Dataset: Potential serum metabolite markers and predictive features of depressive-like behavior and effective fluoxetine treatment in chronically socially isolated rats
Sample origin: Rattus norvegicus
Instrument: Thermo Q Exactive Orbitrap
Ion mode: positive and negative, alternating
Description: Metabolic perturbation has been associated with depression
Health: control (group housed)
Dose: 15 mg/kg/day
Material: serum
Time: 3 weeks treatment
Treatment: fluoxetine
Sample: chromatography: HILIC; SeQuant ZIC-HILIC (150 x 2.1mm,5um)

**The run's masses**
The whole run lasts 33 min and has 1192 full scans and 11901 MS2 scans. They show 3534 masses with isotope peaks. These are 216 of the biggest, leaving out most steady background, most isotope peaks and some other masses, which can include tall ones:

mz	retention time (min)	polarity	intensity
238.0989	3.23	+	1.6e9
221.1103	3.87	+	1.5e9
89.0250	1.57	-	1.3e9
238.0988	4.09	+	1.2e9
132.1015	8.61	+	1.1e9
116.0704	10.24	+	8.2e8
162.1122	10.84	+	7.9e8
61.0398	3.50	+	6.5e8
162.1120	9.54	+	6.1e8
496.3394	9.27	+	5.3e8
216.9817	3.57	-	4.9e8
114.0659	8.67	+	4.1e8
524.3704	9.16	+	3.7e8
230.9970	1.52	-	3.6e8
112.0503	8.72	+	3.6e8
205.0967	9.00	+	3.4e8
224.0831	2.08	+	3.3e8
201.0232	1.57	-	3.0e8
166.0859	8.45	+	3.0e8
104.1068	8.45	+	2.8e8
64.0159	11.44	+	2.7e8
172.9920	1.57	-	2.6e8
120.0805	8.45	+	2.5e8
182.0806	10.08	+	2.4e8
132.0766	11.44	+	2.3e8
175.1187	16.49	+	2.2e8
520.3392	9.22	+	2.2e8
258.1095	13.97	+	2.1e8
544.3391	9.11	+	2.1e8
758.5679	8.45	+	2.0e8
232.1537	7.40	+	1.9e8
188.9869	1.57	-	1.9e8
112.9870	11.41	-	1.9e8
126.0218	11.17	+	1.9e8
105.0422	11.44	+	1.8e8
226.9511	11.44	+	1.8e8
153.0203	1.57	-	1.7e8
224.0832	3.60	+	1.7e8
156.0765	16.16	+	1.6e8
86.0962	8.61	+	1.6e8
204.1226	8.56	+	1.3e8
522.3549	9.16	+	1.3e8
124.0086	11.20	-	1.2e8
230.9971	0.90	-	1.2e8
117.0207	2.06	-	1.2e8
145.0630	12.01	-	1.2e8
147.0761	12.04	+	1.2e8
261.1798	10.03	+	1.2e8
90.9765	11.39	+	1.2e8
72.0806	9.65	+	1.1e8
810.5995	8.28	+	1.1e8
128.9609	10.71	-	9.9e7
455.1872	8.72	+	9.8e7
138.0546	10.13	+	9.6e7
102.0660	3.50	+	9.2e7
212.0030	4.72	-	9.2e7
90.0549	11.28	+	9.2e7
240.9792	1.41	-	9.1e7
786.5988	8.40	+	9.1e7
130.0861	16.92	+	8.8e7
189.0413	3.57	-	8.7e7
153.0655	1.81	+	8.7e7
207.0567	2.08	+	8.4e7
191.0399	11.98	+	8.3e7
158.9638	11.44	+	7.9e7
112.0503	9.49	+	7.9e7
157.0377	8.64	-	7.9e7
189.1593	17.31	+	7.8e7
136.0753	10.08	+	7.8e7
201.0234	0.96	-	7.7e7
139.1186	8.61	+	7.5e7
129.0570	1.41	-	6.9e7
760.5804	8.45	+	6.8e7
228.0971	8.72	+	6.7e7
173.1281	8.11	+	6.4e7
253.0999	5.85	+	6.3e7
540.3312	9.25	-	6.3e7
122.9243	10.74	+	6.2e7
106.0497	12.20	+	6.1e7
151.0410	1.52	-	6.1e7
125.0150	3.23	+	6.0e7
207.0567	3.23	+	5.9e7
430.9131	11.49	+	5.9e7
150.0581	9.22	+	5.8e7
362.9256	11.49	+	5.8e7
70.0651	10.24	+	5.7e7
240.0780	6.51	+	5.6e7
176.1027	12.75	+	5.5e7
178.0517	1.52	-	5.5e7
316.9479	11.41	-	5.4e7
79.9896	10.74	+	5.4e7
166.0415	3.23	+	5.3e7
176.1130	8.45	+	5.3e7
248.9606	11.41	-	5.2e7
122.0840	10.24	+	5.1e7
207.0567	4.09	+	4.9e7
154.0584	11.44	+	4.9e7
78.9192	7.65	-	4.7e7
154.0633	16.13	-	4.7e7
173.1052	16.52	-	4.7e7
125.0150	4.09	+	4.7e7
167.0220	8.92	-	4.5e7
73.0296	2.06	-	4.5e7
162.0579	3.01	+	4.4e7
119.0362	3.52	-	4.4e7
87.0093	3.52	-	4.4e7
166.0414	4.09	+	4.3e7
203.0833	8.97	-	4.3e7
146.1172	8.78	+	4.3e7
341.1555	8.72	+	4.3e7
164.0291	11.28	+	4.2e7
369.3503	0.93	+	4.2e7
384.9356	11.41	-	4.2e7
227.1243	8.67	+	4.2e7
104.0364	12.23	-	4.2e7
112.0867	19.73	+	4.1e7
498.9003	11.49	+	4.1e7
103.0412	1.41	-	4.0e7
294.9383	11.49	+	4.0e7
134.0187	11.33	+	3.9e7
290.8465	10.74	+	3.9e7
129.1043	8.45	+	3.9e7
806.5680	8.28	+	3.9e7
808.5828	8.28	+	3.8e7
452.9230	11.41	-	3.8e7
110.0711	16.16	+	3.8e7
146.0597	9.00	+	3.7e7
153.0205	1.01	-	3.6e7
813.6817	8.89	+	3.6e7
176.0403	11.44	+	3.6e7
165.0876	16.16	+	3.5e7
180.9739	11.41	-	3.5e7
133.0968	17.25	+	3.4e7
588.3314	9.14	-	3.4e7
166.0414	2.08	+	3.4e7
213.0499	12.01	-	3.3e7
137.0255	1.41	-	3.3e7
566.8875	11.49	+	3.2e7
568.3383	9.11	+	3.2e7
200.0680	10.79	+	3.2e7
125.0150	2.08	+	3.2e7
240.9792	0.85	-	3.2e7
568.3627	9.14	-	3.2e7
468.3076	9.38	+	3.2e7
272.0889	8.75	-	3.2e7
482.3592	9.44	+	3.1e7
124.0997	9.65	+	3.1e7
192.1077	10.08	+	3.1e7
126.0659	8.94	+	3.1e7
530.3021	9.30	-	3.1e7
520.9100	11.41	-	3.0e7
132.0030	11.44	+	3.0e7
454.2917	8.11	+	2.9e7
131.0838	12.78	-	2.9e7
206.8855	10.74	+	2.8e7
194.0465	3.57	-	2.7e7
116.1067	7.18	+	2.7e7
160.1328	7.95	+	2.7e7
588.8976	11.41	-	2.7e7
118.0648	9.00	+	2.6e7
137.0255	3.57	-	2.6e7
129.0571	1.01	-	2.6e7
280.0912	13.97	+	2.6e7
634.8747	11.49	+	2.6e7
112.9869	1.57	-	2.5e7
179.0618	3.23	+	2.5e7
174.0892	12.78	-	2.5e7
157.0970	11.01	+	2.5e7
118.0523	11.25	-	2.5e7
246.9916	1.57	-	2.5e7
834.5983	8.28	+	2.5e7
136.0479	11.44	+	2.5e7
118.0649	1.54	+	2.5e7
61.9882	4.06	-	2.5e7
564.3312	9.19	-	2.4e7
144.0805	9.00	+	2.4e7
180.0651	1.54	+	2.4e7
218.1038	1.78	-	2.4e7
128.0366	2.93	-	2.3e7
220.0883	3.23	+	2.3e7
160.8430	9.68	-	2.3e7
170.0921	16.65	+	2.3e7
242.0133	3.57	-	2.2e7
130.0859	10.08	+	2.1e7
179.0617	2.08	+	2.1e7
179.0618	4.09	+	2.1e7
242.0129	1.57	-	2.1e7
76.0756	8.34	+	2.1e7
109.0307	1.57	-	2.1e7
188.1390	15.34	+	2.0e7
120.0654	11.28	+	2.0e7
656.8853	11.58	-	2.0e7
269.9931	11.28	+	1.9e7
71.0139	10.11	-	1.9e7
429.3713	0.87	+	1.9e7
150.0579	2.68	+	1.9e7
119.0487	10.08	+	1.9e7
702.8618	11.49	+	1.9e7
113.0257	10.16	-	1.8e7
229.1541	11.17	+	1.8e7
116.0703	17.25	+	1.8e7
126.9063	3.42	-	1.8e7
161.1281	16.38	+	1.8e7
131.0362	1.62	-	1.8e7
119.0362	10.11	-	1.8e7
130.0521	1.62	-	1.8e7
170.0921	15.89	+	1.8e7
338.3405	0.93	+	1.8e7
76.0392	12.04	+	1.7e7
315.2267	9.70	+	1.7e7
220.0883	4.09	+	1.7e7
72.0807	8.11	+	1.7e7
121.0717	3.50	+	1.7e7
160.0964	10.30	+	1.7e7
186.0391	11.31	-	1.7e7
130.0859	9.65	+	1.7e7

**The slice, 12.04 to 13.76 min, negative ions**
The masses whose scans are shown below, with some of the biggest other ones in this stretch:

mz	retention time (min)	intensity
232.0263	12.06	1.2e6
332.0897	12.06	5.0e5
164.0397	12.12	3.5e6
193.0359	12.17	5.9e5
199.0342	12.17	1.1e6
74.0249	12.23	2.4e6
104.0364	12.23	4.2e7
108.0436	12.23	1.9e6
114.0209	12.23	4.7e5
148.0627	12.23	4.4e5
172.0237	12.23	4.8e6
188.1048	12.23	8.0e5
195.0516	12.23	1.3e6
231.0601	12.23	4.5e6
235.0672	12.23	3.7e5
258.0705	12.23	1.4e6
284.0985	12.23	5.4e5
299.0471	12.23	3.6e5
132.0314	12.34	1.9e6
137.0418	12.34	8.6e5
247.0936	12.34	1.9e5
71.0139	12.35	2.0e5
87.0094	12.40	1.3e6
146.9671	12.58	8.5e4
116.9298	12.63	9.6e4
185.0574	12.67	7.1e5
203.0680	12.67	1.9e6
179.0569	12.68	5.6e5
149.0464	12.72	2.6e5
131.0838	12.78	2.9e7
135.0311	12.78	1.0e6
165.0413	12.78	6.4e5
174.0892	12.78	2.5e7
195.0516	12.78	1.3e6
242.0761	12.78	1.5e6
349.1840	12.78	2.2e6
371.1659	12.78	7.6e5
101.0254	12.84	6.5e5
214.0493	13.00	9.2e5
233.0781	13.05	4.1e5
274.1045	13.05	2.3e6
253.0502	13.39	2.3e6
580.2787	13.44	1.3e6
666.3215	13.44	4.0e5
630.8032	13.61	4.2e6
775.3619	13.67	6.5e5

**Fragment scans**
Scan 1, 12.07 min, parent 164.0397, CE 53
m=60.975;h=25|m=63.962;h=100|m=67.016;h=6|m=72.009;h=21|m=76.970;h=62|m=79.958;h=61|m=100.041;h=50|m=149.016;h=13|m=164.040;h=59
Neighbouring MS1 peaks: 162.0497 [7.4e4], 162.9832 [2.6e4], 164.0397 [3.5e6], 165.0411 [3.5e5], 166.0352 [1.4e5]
Likely Methionine sulfoxide, C[S+]([O-])CCC(N)C(=O)O or a close isomer (C5H11NO3S, [M-H]-).
Fragment ions: m/z 164.040 precursor; m/z 100.041 C4H6NO2- (CH4OS lost); m/z 76.970 CHO2S- (C4H9NO lost); m/z 72.009 C2H2NO2- (C3H8OS lost); m/z 60.975 CHOS- (C4H9NO2 lost)
Chance of each structure for C5H11NO3S [M-H]-: Methionine sulfoxide, C[S+]([O-])CCC(N)C(=O)O (0.40); [(2R)-2-amino-2-carboxyethyl]-ethyl-oxidosulfanium, CC[S+]([O-])CC(N)C(=O)O (0.07); none of these (0.53)

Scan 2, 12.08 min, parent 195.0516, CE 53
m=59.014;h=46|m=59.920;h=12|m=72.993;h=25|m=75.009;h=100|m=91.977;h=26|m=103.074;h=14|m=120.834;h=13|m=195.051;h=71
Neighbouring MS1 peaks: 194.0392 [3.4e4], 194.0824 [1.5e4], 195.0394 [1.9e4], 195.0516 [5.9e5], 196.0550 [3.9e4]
Composition C6H11O7-; not identified further. Class: Organooxygen compounds.
Fragment ions: m/z 195.051 precursor; m/z 75.009 C2H3O3- (C4H8O4 lost); m/z 72.993 C2HO3- (C4H10O4 lost); m/z 59.014 C2H3O2- (C4H8O5 lost)

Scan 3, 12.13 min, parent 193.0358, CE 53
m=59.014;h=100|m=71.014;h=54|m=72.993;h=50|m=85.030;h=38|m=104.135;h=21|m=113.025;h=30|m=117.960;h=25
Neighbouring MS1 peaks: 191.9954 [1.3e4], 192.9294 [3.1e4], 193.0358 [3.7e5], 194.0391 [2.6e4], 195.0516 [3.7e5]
Composition C6H9O7-; not identified further. Class: Organooxygen compounds.
Fragment ions: m/z 113.025 C5H5O3- (CH4O4 lost); m/z 85.030 C4H5O2- (C2H4O5 lost); m/z 72.993 C2HO3- (C4H8O4 lost); m/z 71.014 C3H3O2- (C3H6O5 lost); m/z 59.014 C2H3O2- (C4H6O5 lost)

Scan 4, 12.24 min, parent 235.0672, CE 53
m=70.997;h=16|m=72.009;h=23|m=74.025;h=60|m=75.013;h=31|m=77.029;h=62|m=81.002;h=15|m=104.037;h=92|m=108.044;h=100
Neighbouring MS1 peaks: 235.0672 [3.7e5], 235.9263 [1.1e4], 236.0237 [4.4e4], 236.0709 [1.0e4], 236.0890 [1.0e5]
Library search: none. Formula: undetermined.

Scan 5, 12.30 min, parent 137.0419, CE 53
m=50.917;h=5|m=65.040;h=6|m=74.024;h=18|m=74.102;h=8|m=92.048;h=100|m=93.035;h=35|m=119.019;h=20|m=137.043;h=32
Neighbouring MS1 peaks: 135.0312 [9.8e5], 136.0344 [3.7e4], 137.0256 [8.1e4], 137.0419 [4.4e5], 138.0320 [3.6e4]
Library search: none. Formula: undetermined.

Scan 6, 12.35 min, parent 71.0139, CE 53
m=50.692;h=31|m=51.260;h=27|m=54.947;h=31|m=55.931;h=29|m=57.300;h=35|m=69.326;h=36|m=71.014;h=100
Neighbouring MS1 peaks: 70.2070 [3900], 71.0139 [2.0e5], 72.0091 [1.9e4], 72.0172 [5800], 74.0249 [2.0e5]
Ion formula probably C3H3O2-. Another ion of the same compound would help confirm this. Some main peaks are unassigned, so the spectrum may be mixed.

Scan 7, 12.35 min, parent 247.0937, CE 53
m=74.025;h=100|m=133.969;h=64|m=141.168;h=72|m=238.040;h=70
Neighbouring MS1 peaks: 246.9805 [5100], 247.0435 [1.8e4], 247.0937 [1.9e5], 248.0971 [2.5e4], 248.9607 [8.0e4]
Ion formula probably C9H15N2O6-. This scan alone may not settle the call. Some main peaks are unassigned, so the spectrum may be mixed.

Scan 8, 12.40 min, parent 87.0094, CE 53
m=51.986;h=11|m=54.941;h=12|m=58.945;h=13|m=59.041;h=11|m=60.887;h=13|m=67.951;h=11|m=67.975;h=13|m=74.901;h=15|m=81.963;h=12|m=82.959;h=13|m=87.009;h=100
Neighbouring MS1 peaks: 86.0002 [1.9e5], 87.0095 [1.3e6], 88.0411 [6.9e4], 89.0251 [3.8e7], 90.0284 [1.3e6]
Likely inorganic or metal-containing ion.

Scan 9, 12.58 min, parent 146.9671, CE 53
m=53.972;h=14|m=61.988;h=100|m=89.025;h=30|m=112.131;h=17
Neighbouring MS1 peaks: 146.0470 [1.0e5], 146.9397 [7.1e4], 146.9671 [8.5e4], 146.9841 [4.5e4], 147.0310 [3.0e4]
Likely inorganic or metal-containing ion. This scan alone may not settle the call. The spectrum may be mixed.

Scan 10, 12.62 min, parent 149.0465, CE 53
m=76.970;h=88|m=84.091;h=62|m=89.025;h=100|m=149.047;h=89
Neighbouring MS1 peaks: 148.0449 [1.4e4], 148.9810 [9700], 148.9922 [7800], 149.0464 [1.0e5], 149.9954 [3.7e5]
Ion formula probably C6H5N4O-. Some main peaks are unassigned, so the spectrum may be mixed.

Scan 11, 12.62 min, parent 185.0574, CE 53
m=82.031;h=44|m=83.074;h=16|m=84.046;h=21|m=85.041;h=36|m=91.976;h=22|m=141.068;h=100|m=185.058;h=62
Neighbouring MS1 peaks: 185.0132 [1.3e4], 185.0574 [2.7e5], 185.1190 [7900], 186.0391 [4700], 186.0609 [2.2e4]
Ion C7H9N2O4-, likely [M-H]- of C7H10N2O4; structure open.
Fragment ions: m/z 185.058 precursor; m/z 141.068 C6H9N2O2- (CO2 lost); m/z 85.041 C3H5N2O- (C4H4O3 lost); m/z 84.046 C4H6NO- (C3H3NO3 lost); m/z 82.031 C4H4NO- (C3H5NO3 lost)
Chance of each structure for C7H10N2O4 [M-H]-: aspartyl-alanyl-diketopiperazine, CC1NC(=O)C(CC(=O)O)NC1=O (0.07); O=C(O)CCC1NC(=O)CNC1=O (0.03); none of these (0.90)

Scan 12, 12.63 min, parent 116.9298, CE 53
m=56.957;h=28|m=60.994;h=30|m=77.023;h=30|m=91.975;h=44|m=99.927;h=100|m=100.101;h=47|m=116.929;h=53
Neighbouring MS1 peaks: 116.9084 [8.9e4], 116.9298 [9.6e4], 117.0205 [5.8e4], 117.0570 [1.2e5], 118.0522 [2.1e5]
Likely inorganic or metal-containing ion. This scan alone may not settle the call. The spectrum may be mixed.

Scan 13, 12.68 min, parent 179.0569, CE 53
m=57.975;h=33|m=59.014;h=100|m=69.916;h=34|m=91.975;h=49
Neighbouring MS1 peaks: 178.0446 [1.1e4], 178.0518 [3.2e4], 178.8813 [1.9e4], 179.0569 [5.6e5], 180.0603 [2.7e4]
Ion formula probably C7H7N4O2-. Some main peaks are unassigned, so the spectrum may be mixed.

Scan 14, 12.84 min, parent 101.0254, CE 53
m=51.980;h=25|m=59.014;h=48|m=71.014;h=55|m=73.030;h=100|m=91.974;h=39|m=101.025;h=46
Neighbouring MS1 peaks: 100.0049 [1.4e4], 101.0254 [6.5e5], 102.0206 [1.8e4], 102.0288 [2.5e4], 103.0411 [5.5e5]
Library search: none. Formula: undetermined. Losses from the precursor: CO to 73.030, CH2O to 71.014.

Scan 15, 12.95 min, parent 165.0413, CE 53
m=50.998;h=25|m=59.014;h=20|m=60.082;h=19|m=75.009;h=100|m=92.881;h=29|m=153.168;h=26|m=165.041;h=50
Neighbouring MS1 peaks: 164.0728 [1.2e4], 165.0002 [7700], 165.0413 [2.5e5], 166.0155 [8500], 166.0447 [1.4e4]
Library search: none. Formula: undetermined.

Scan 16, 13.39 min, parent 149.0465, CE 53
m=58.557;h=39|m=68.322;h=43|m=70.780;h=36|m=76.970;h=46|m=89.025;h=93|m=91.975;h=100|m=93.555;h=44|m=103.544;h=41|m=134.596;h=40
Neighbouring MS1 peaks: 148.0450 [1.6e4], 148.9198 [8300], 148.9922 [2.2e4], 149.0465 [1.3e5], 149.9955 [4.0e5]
Ion formula probably C5H9O5-. Some main peaks are unassigned, so the spectrum may be mixed.

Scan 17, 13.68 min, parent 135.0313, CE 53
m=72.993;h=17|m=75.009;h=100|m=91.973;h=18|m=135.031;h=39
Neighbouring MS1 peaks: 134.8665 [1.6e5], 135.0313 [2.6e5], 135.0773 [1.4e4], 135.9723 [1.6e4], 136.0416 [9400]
Ion formula probably C5H3N4O-. This scan alone may not settle the call.

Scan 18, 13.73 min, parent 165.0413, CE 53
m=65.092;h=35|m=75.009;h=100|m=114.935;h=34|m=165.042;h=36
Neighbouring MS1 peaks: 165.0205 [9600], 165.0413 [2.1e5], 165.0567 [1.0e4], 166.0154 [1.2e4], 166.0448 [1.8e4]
Ion formula probably C6H5N4O2-. Some main peaks are unassigned, so the spectrum may be mixed.

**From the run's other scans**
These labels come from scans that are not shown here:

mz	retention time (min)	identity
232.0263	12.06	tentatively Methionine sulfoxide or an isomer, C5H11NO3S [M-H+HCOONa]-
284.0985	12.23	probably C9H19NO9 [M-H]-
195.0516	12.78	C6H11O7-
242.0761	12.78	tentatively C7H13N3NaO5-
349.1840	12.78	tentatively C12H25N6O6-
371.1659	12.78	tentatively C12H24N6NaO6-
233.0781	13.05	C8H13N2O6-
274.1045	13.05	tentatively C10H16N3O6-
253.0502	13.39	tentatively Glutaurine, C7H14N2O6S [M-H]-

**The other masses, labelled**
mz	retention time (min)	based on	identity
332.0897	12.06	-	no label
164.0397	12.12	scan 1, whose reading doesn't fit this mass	no label
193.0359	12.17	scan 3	C6H9O7-
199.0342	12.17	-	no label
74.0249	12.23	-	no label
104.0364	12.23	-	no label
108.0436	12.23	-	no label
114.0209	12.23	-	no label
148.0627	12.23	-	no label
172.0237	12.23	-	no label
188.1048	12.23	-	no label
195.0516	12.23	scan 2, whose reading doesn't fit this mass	no label
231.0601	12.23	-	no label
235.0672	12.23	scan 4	no label
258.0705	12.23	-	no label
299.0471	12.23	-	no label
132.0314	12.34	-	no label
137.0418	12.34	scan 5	no label
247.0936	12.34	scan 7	tentatively C9H15N2O6- (the spectrum may be mixed)
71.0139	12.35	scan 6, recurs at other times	tentatively C3H3O2- (the spectrum may be mixed) (perhaps background, or a peak's tail)
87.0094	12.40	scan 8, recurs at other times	probably an inorganic or metal-containing ion (perhaps background, or a peak's tail)
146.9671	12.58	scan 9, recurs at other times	probably an inorganic or metal-containing ion (perhaps background, or a peak's tail)
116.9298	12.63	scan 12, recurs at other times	probably an inorganic or metal-containing ion (perhaps background, or a peak's tail)
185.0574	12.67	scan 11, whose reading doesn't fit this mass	no label
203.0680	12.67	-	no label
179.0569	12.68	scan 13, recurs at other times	tentatively C7H7N4O2- (the spectrum may be mixed) (perhaps background, or a peak's tail)
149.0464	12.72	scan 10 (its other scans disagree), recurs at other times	tentatively C6H5N4O- (the spectrum may be mixed) (perhaps background, or a peak's tail)
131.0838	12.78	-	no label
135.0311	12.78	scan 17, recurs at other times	tentatively C5H3N4O- (perhaps background, or a peak's tail)
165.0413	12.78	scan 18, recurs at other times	tentatively C6H5N4O2- (the spectrum may be mixed) (perhaps background, or a peak's tail)
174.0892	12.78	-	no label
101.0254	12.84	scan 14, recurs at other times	no label (perhaps background, or a peak's tail)
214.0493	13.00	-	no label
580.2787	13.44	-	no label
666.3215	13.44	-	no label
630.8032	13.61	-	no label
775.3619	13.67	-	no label